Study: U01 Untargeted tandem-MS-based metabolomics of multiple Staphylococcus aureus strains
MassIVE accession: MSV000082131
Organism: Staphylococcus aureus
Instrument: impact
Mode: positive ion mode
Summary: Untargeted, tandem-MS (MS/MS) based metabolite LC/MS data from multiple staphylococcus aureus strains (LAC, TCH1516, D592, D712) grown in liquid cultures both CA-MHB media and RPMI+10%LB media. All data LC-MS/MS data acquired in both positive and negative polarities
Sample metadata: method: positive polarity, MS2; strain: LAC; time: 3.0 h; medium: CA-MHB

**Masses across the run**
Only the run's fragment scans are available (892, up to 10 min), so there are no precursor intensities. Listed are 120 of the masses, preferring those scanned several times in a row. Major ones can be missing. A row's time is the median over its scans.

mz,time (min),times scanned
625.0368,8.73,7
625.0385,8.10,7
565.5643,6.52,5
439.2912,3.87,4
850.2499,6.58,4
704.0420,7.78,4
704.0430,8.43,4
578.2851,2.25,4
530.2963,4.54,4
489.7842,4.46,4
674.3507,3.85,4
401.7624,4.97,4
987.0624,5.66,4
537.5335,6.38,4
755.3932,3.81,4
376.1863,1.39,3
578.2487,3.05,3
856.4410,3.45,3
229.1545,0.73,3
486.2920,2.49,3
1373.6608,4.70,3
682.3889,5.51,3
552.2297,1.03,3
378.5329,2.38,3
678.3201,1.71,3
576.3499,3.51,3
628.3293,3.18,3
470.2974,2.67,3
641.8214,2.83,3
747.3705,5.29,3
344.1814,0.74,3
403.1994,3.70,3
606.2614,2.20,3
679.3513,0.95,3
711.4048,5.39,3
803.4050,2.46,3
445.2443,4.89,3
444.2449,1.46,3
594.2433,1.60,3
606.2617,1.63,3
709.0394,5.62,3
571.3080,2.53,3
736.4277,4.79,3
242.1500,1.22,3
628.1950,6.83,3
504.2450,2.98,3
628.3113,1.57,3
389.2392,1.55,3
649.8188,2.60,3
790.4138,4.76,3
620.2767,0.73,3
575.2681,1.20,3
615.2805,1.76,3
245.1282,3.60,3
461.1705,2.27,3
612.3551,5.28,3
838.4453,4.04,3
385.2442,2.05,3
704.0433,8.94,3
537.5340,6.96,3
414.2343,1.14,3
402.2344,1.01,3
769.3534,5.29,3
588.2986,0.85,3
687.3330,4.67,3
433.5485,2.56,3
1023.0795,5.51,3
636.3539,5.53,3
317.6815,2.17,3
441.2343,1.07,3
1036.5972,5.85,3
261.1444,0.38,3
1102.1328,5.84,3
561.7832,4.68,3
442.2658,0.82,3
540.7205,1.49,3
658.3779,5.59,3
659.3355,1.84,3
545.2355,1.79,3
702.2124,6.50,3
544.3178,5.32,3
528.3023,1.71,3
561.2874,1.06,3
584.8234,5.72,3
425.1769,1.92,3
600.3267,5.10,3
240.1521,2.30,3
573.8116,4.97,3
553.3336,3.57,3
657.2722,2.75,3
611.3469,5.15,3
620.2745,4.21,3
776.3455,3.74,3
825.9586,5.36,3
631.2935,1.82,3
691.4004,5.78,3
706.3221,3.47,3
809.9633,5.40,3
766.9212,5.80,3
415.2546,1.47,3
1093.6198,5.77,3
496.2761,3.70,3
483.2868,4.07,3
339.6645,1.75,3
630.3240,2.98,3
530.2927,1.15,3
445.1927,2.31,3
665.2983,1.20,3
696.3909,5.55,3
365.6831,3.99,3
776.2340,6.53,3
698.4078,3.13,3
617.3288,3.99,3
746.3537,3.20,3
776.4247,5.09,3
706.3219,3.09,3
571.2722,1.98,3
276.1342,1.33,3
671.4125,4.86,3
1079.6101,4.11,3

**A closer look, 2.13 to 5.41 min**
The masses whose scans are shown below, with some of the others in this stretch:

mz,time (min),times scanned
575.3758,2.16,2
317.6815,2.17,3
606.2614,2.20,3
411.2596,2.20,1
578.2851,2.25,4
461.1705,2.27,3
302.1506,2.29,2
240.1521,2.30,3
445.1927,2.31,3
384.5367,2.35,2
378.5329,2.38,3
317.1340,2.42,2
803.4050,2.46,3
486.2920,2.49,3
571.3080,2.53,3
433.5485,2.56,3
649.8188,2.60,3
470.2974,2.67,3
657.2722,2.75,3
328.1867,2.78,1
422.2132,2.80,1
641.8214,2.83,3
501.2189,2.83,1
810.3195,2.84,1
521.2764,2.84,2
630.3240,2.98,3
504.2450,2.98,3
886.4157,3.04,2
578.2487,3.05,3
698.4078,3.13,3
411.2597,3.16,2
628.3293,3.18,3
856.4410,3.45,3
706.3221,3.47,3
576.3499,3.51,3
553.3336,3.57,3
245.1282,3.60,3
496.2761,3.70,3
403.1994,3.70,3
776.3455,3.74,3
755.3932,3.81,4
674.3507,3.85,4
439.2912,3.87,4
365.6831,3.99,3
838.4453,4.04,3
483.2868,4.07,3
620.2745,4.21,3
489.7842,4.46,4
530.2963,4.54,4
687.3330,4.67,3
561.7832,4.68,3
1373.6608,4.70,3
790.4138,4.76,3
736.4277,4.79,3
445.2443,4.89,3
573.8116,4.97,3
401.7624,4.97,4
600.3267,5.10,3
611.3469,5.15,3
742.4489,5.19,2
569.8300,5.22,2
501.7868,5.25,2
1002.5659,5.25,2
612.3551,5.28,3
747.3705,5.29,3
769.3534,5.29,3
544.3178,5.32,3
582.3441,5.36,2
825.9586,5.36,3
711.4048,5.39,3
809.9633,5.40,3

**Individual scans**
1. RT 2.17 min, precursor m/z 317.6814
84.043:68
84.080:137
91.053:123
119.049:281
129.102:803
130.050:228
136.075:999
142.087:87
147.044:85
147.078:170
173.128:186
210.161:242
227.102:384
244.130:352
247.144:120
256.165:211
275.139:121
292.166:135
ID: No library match. No confident formula. By mass alone: 84.080 C5H10N+.

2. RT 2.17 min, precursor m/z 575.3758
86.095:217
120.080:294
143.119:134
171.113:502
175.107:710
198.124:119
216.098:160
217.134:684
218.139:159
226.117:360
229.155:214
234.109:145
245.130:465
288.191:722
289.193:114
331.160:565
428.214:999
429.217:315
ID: Tentative composition C26H51N6O8+. Confidence 0.82.
Peaks: m/z 86.095 C5H12N+ | m/z 120.080 C8H10N+ | m/z 171.113 C8H15N2O2+ | m/z 175.107 C7H15N2O3+ | m/z 216.098 C8H14N3O4+ | m/z 217.134 C13H17N2O+ | m/z 226.117 C10H16N3O3+ | m/z 245.130 C19H17+ | m/z 288.191 C13H26N3O4+ | m/z 331.160 C13H23N4O6+

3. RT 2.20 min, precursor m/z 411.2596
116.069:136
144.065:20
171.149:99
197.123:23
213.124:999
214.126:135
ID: Likely CC(C)C(N)C(=O)NC(C(=O)N1CCCC1C(=O)N1CCCC1C(=O)O)C(C)C or a close isomer (C20H34N4O5, [M+H]+). Confidence 0.78.
Peaks: m/z 116.069 C5H10NO2+ | m/z 171.149 C9H19N2O+ | m/z 213.124 C10H17N2O3+ (C10H18N2O2 lost)

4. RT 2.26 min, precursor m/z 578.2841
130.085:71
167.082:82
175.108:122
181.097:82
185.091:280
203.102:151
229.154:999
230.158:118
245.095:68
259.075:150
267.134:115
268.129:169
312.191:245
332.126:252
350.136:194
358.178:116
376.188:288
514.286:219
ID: Ion C24H44N5O9S+, likely [M+H]+ of C24H43N5O9S; structure open. Confidence 0.87.
Peaks: m/z 130.085 C6H12NO2+ | m/z 167.082 C8H11N2O2+ | m/z 175.108 C7H15N2O3+ | m/z 181.097 C9H13N2O2+ | m/z 185.091 C8H13N2O3+ | m/z 203.102 C8H15N2O4+ | m/z 229.154 C11H21N2O3+ | m/z 332.126 C13H22N3O5S+ | m/z 350.136 C13H24N3O6S+ | m/z 376.188 C16H30N3O5S+

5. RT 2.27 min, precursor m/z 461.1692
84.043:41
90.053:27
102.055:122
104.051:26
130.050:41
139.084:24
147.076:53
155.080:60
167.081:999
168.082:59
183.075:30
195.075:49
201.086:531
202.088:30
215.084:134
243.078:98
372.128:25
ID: Tentative composition C18H29N4O8S+. Confidence 0.85.
Peaks: m/z 84.043 C4H6NO+ | m/z 102.055 C4H8NO2+ | m/z 130.050 C5H8NO3+ | m/z 147.076 C5H11N2O3+ | m/z 155.080 C7H11N2O2+ | m/z 167.081 C8H11N2O2+ | m/z 195.075 C9H11N2O3+ | m/z 201.086 C8H13N2O4+

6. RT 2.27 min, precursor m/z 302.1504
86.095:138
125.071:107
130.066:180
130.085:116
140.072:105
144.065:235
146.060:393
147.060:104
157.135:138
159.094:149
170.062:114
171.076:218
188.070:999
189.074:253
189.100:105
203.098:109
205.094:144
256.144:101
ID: Ion C16H20N3O3+, likely [M+H]+ of C16H19N3O3; structure open. A better scan would help confirm this. Confidence 0.75.
Possible structures for C16H19N3O3 [M+H]+ (probability): prolyltryptophan, O=C(O)C(Cc1c[nH]c2ccccc12)NC(=O)C1CCCN1 14% | something else 86%
Peaks: m/z 86.095 C5H12N+ | m/z 125.071 C6H9N2O+ (C10H11NO2 lost) | m/z 130.066 C9H8N+ (C7H12N2O3 lost) | m/z 130.085 C6H12NO2+ (C10H8N2O lost) | m/z 144.065 C6H10NO3+ (C10H10N2 lost) | m/z 146.060 C9H8NO+ (C7H12N2O2 lost) | m/z 171.076 C7H11N2O3+ (C9H9N lost) | m/z 188.070 C11H10NO2+ (C5H10N2O lost) | m/z 205.094 C11H13N2O2+ (C5H7NO lost) | m/z 256.144 C15H18N3O+ (CH2O2 lost)

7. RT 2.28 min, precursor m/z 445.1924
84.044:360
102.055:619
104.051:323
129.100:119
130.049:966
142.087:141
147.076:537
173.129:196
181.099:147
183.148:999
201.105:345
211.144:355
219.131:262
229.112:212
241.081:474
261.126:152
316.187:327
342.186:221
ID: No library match. No confident formula. By mass alone: 142.087 C7H12NO2+, 102.055 C4H8NO2+.

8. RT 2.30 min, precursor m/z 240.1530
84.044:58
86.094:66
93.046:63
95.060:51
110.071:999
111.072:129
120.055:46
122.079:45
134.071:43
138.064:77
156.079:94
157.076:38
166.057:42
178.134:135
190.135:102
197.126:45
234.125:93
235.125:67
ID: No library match. Ranked ion formulas (unconfirmed): C12H22N3S+, score 0.13. By mass alone: 95.060 C5H7N2+.

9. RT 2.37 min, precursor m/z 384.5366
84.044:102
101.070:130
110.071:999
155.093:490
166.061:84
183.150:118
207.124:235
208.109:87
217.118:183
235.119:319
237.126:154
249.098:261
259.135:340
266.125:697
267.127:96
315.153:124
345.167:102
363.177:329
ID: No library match. No confident formula. By mass alone: 101.070 C4H9N2O+, 84.044 C4H6NO+.

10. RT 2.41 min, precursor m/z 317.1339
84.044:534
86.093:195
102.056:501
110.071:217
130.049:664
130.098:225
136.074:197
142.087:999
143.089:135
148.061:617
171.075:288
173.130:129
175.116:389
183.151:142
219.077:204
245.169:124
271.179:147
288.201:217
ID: Tentative composition C13H21N2O7+. Confidence 0.60.
Peaks: m/z 84.044 C4H6NO+ | m/z 102.056 C4H8NO2+ | m/z 130.049 C5H8NO3+ (C8H13NO4 lost) | m/z 136.074 C8H10NO+ (C5H11NO6 lost) | m/z 142.087 C7H12NO2+ (C6H9NO5 lost) | m/z 171.075 C7H11N2O3+ (C6H10O4 lost)

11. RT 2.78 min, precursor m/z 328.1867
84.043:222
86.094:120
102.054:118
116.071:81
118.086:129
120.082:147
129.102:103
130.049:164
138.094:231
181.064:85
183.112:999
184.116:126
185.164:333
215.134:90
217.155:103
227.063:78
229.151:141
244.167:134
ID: Tentative composition C15H26N3O5+. Confidence 0.80.
Peaks: m/z 84.043 C4H6NO+ | m/z 102.054 C4H8NO2+ | m/z 116.071 C5H10NO2+ | m/z 118.086 C5H12NO2+ | m/z 129.102 C6H13N2O+ (C9H13NO4 lost) | m/z 130.049 C5H8NO3+ (C10H18N2O2 lost) | m/z 181.064 C13H9O+ | m/z 183.112 C9H15N2O2+ (C6H11NO3 lost) | m/z 185.164 C10H21N2O+ (C5H5NO4 lost) | m/z 217.155 C10H21N2O3+ (C5H5NO2 lost)

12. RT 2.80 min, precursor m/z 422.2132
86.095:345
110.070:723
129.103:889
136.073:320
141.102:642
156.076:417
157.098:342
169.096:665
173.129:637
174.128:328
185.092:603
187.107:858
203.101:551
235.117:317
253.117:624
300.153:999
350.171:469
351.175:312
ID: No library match. Ranked ion formulas (unconfirmed): C18H36N3O4S2+, score 0.08. By mass alone: 174.128 C12H16N+, 129.103 C6H13N2O+.

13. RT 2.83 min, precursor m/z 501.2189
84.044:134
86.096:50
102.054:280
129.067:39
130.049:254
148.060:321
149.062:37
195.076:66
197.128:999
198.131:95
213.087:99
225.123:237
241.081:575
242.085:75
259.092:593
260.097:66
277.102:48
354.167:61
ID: Ion C21H33N4O10+, likely [M+H]+ of C21H32N4O10; structure open. Confidence 0.89.
Possible structures for C21H32N4O10 [M+H]+ (probability): CC(C)CC(NC(=O)C1CCC(=O)N1)C(=O)NC(CCC(=O)O)C(=O)NC(CCC(=O)O)C(=O)O (in silico) 8% | CCC(C)C(NC(=O)C1CCC(=O)N1)C(=O)NC(CCC(=O)O)C(=O)NC(CCC(=O)O)C(=O)O (in silico) 7% | something else 85%
Peaks: m/z 84.044 C4H6NO+ | m/z 86.096 C5H12N+ | m/z 102.054 C4H8NO2+ | m/z 130.049 C5H8NO3+ | m/z 148.060 C5H10NO4+ | m/z 195.076 C9H11N2O3+ | m/z 197.128 C10H17N2O2+ | m/z 213.087 C9H13N2O4+ | m/z 225.123 C11H17N2O3+ | m/z 241.081 C10H13N2O5+ | m/z 259.092 C10H15N2O6+ | m/z 277.102 C10H17N2O7+

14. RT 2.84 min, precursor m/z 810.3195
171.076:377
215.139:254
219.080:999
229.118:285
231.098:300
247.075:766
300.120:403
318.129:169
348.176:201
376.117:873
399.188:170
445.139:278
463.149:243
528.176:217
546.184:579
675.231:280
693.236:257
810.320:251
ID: Tentative composition C31H52N7O16S+. Confidence 0.66.
Possible structures for C31H51N7O16S [M+H]+ (probability): CSCCC(NC(=O)C(N)CC(=O)O)C(=O)NC(CCC(=O)O)C(=O)NC(CO)C(=O)NC(C(=O)NC(CCC(=O)O)C(=O)NC(C(=O)O)C(C)C)C(C)O (in silico) 12% | something else 88%
Peaks: m/z 171.076 C7H11N2O3+ | m/z 215.139 C10H19N2O3+ | m/z 810.320 precursor

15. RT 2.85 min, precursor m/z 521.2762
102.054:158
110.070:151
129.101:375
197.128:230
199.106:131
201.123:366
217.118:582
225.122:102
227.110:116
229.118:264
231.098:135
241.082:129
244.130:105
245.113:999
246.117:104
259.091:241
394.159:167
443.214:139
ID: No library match. No confident formula. By mass alone: 102.054 C4H8NO2+.

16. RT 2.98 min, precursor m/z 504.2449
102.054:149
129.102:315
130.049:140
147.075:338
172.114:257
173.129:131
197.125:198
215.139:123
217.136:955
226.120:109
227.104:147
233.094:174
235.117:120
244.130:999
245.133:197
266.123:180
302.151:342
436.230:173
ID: Tentative composition C24H34N5O7+. This spectrum alone may not be enough to confirm it. Confidence 0.65.
Possible structures for C24H33N5O7 [M+H]+ (probability): NC(=O)CCC(NC(=O)C1CCCN1C(=O)C(Cc1ccc(O)cc1)NC(=O)C1CCCN1)C(=O)O (in silico) 11% | something else 89%
Peaks: m/z 102.054 C4H8NO2+ | m/z 129.102 C6H13N2O+ | m/z 130.049 C5H8NO3+ | m/z 147.075 C5H11N2O3+ | m/z 173.129 C8H17N2O2+ | m/z 215.139 C10H19N2O3+ | m/z 233.094 C17H13O+

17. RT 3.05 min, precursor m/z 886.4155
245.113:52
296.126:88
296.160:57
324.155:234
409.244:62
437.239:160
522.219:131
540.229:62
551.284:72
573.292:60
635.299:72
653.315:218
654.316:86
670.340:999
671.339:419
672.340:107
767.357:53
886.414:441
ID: Ion C37H60N9O16+, likely [M+H]+ of C37H59N9O16; structure open. Confidence 0.80.

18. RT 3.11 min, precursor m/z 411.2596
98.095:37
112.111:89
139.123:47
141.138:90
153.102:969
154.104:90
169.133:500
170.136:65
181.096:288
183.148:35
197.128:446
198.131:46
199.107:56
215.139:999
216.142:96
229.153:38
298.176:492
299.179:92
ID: Ion C20H35N4O5+, likely [M+H]+ of C20H34N4O5; structure open. Confidence 0.87.
Peaks: m/z 112.111 C7H14N+ | m/z 139.123 C8H15N2+ | m/z 141.138 C8H17N2+ | m/z 153.102 C8H13N2O+ | m/z 169.133 C9H17N2O+ | m/z 181.096 C9H13N2O2+ | m/z 197.128 C10H17N2O2+ | m/z 199.107 C9H15N2O3+ | m/z 215.139 C10H19N2O3+ (C10H16N2O2 lost)

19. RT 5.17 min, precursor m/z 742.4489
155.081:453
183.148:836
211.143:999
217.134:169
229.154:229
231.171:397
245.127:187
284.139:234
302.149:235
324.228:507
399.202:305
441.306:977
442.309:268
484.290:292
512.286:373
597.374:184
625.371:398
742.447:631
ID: Tentatively CCC(C)C(NC(=O)C(NC(=O)C1CCCN1C(=O)C(Cc1ccccc1)NC(=O)C1CCCN1C(=O)CN)C(C)CC)C(=O)NC(C(=O)O)C(C)C or a related isomer (C38H59N7O8, [M+H]+). Confidence 0.52.
Possible structures for C38H59N7O8 [M+H]+ (probability): CCC(C)C(NC(=O)C(NC(=O)C1CCCN1C(=O)C(Cc1ccccc1)NC(=O)C1CCCN1C(=O)CN)C(C)CC)C(=O)NC(C(=O)O)C(C)C 42% | CCC(C)C(NC(=O)C1CCCN1C(=O)C(Cc1ccccc1)NC(=O)C1CCCN1C(=O)CN)C(=O)NC(CC(C)C)C(=O)NC(C(=O)O)C(C)C 12% | something else 46%
Peaks: m/z 155.081 C7H11N2O2+ | m/z 183.148 C10H19N2O+ | m/z 211.143 C11H19N2O2+ | m/z 217.134 C13H17N2O+ | m/z 229.154 C11H21N2O3+ | m/z 231.171 C11H23N2O3+ | m/z 245.127 C14H17N2O2+ | m/z 284.139 C16H18N3O2+ | m/z 302.149 C16H20N3O3+ | m/z 324.228 C17H30N3O3+ | m/z 512.286 C27H38N5O5+ | m/z 742.447 precursor

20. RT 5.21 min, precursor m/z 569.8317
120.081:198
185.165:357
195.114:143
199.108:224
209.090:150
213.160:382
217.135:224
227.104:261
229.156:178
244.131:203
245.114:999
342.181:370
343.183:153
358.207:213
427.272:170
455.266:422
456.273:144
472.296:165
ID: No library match. No confident formula. By mass alone: 120.081 C8H10N+.

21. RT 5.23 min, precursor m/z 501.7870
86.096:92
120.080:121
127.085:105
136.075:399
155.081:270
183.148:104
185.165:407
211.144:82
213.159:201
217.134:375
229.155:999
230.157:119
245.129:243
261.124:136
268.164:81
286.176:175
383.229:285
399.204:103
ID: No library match. No confident formula. By mass alone: 120.080 C8H10N+, 86.096 C5H12N+.

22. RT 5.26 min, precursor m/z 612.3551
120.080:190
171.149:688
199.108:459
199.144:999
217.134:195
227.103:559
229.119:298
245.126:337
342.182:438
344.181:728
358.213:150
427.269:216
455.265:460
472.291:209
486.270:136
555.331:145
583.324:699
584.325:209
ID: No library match. No confident formula. By mass alone: 120.080 C8H10N+.

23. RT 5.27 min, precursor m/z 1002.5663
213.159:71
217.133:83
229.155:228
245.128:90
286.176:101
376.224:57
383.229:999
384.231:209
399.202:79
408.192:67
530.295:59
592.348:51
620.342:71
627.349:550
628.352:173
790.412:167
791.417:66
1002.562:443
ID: Ion C52H76N9O11+, likely [M+H]+ of C52H75N9O11; structure open. Confidence 0.88.
Peaks: m/z 213.159 C11H21N2O2+ | m/z 217.133 C13H17N2O+ | m/z 229.155 C11H21N2O3+ | m/z 245.128 C14H17N2O2+ | m/z 1002.562 precursor

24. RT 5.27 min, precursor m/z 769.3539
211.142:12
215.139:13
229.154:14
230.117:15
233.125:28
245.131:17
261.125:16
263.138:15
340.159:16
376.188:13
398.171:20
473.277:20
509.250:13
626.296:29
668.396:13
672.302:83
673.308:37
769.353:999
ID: Ion C39H50N6NaO9+, likely [M+Na]+ of C39H50N6O9; structure open. Another ion of the same compound would help confirm this. Confidence 0.88.
Peaks: m/z 230.117 C14H16NO2+ | m/z 769.353 precursor

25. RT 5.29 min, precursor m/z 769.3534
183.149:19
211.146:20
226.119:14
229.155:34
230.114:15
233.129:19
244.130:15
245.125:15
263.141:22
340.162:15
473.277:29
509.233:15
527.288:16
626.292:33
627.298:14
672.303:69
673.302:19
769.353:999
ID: Ion C39H50N6NaO9+, likely [M+Na]+ of C39H50N6O9; structure open. Another ion of the same compound would help confirm this. Confidence 0.89.
Peaks: m/z 183.149 C10H19N2O+ | m/z 769.353 precursor

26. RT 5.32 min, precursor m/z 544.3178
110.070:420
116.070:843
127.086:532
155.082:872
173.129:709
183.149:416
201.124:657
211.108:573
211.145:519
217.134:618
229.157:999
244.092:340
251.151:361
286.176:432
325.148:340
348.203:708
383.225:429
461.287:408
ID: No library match. No confident formula. By mass alone: 116.070 C5H10NO2+.

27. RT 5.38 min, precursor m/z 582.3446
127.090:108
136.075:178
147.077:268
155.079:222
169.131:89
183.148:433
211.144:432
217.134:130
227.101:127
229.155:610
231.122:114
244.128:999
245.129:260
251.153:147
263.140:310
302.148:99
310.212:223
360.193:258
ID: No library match. No confident formula.

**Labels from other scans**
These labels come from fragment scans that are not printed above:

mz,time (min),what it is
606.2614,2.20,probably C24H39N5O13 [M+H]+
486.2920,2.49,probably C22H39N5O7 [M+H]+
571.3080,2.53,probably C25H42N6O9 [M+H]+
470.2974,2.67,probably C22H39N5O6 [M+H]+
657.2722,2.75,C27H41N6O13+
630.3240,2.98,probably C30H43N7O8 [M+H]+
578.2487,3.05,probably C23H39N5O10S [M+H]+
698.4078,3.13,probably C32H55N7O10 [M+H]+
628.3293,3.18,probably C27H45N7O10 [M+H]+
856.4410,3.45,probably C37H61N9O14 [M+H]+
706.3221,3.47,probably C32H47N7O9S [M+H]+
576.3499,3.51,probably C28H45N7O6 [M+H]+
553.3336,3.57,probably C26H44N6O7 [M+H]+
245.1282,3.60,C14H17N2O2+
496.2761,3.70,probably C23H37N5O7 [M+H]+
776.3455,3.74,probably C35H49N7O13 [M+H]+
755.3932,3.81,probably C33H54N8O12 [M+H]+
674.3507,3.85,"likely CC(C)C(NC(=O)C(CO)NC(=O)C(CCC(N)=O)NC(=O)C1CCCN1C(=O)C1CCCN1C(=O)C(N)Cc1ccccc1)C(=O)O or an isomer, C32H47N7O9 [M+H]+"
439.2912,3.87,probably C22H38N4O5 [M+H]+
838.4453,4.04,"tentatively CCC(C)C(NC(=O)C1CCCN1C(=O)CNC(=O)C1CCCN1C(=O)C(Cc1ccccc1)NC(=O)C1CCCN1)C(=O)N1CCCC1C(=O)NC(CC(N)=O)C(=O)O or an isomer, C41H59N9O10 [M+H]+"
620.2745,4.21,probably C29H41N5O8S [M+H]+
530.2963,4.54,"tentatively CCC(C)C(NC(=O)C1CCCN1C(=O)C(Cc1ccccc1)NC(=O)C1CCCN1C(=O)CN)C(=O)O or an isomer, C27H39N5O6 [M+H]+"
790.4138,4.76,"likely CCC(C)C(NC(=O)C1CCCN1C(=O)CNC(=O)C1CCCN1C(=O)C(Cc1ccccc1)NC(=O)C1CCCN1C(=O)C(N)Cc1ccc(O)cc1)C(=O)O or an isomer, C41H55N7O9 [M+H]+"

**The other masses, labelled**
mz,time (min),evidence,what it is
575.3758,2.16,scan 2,tentatively C26H51N6O8+
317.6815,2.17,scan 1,not assigned
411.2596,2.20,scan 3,"likely CC(C)C(N)C(=O)NC(C(=O)N1CCCC1C(=O)N1CCCC1C(=O)O)C(C)C or an isomer, C20H34N4O5 [M+H]+"
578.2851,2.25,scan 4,probably C24H43N5O9S [M+H]+
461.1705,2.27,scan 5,tentatively C18H29N4O8S+
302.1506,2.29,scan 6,probably C16H19N3O3 [M+H]+
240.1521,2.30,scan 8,not assigned
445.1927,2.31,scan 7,not assigned
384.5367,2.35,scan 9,not assigned
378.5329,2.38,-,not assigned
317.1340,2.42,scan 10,tentatively C13H21N2O7+
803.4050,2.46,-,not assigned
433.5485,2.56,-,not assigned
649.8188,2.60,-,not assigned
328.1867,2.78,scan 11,tentatively C15H26N3O5+
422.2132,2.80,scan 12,not assigned
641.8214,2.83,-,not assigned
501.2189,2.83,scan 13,probably C21H32N4O10 [M+H]+
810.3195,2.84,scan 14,tentatively C31H52N7O16S+
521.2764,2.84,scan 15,not assigned
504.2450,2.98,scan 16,tentatively C24H34N5O7+
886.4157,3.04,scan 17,probably C37H59N9O16 [M+H]+
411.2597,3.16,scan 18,probably C20H34N4O5 [M+H]+
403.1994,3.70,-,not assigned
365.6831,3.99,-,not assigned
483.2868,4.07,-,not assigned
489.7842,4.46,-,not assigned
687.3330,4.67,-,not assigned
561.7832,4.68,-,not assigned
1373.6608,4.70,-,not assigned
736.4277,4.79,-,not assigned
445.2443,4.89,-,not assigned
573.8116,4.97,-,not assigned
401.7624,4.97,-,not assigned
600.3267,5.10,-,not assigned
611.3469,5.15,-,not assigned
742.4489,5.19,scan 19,"tentatively CCC(C)C(NC(=O)C(NC(=O)C1CCCN1C(=O)C(Cc1ccccc1)NC(=O)C1CCCN1C(=O)CN)C(C)CC)C(=O)NC(C(=O)O)C(C)C or an isomer, C38H59N7O8 [M+H]+"
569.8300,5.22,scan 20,not assigned
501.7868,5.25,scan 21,not assigned
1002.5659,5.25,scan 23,probably C52H75N9O11 [M+H]+
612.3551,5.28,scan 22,not assigned
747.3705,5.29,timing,probably [M+H]+ of the molecule that gives 769.3534 (C39H50N6O9)
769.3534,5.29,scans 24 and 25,probably C39H50N6O9 [M+Na]+
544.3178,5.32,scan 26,not assigned
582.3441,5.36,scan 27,not assigned
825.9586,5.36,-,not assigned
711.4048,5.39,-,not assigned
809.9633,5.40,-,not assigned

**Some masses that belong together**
- At 5.29 min, 2 masses probably come from one molecule, C39H50N6O9: 769.3534 [M+Na]+ and 747.3705 [M+H]+.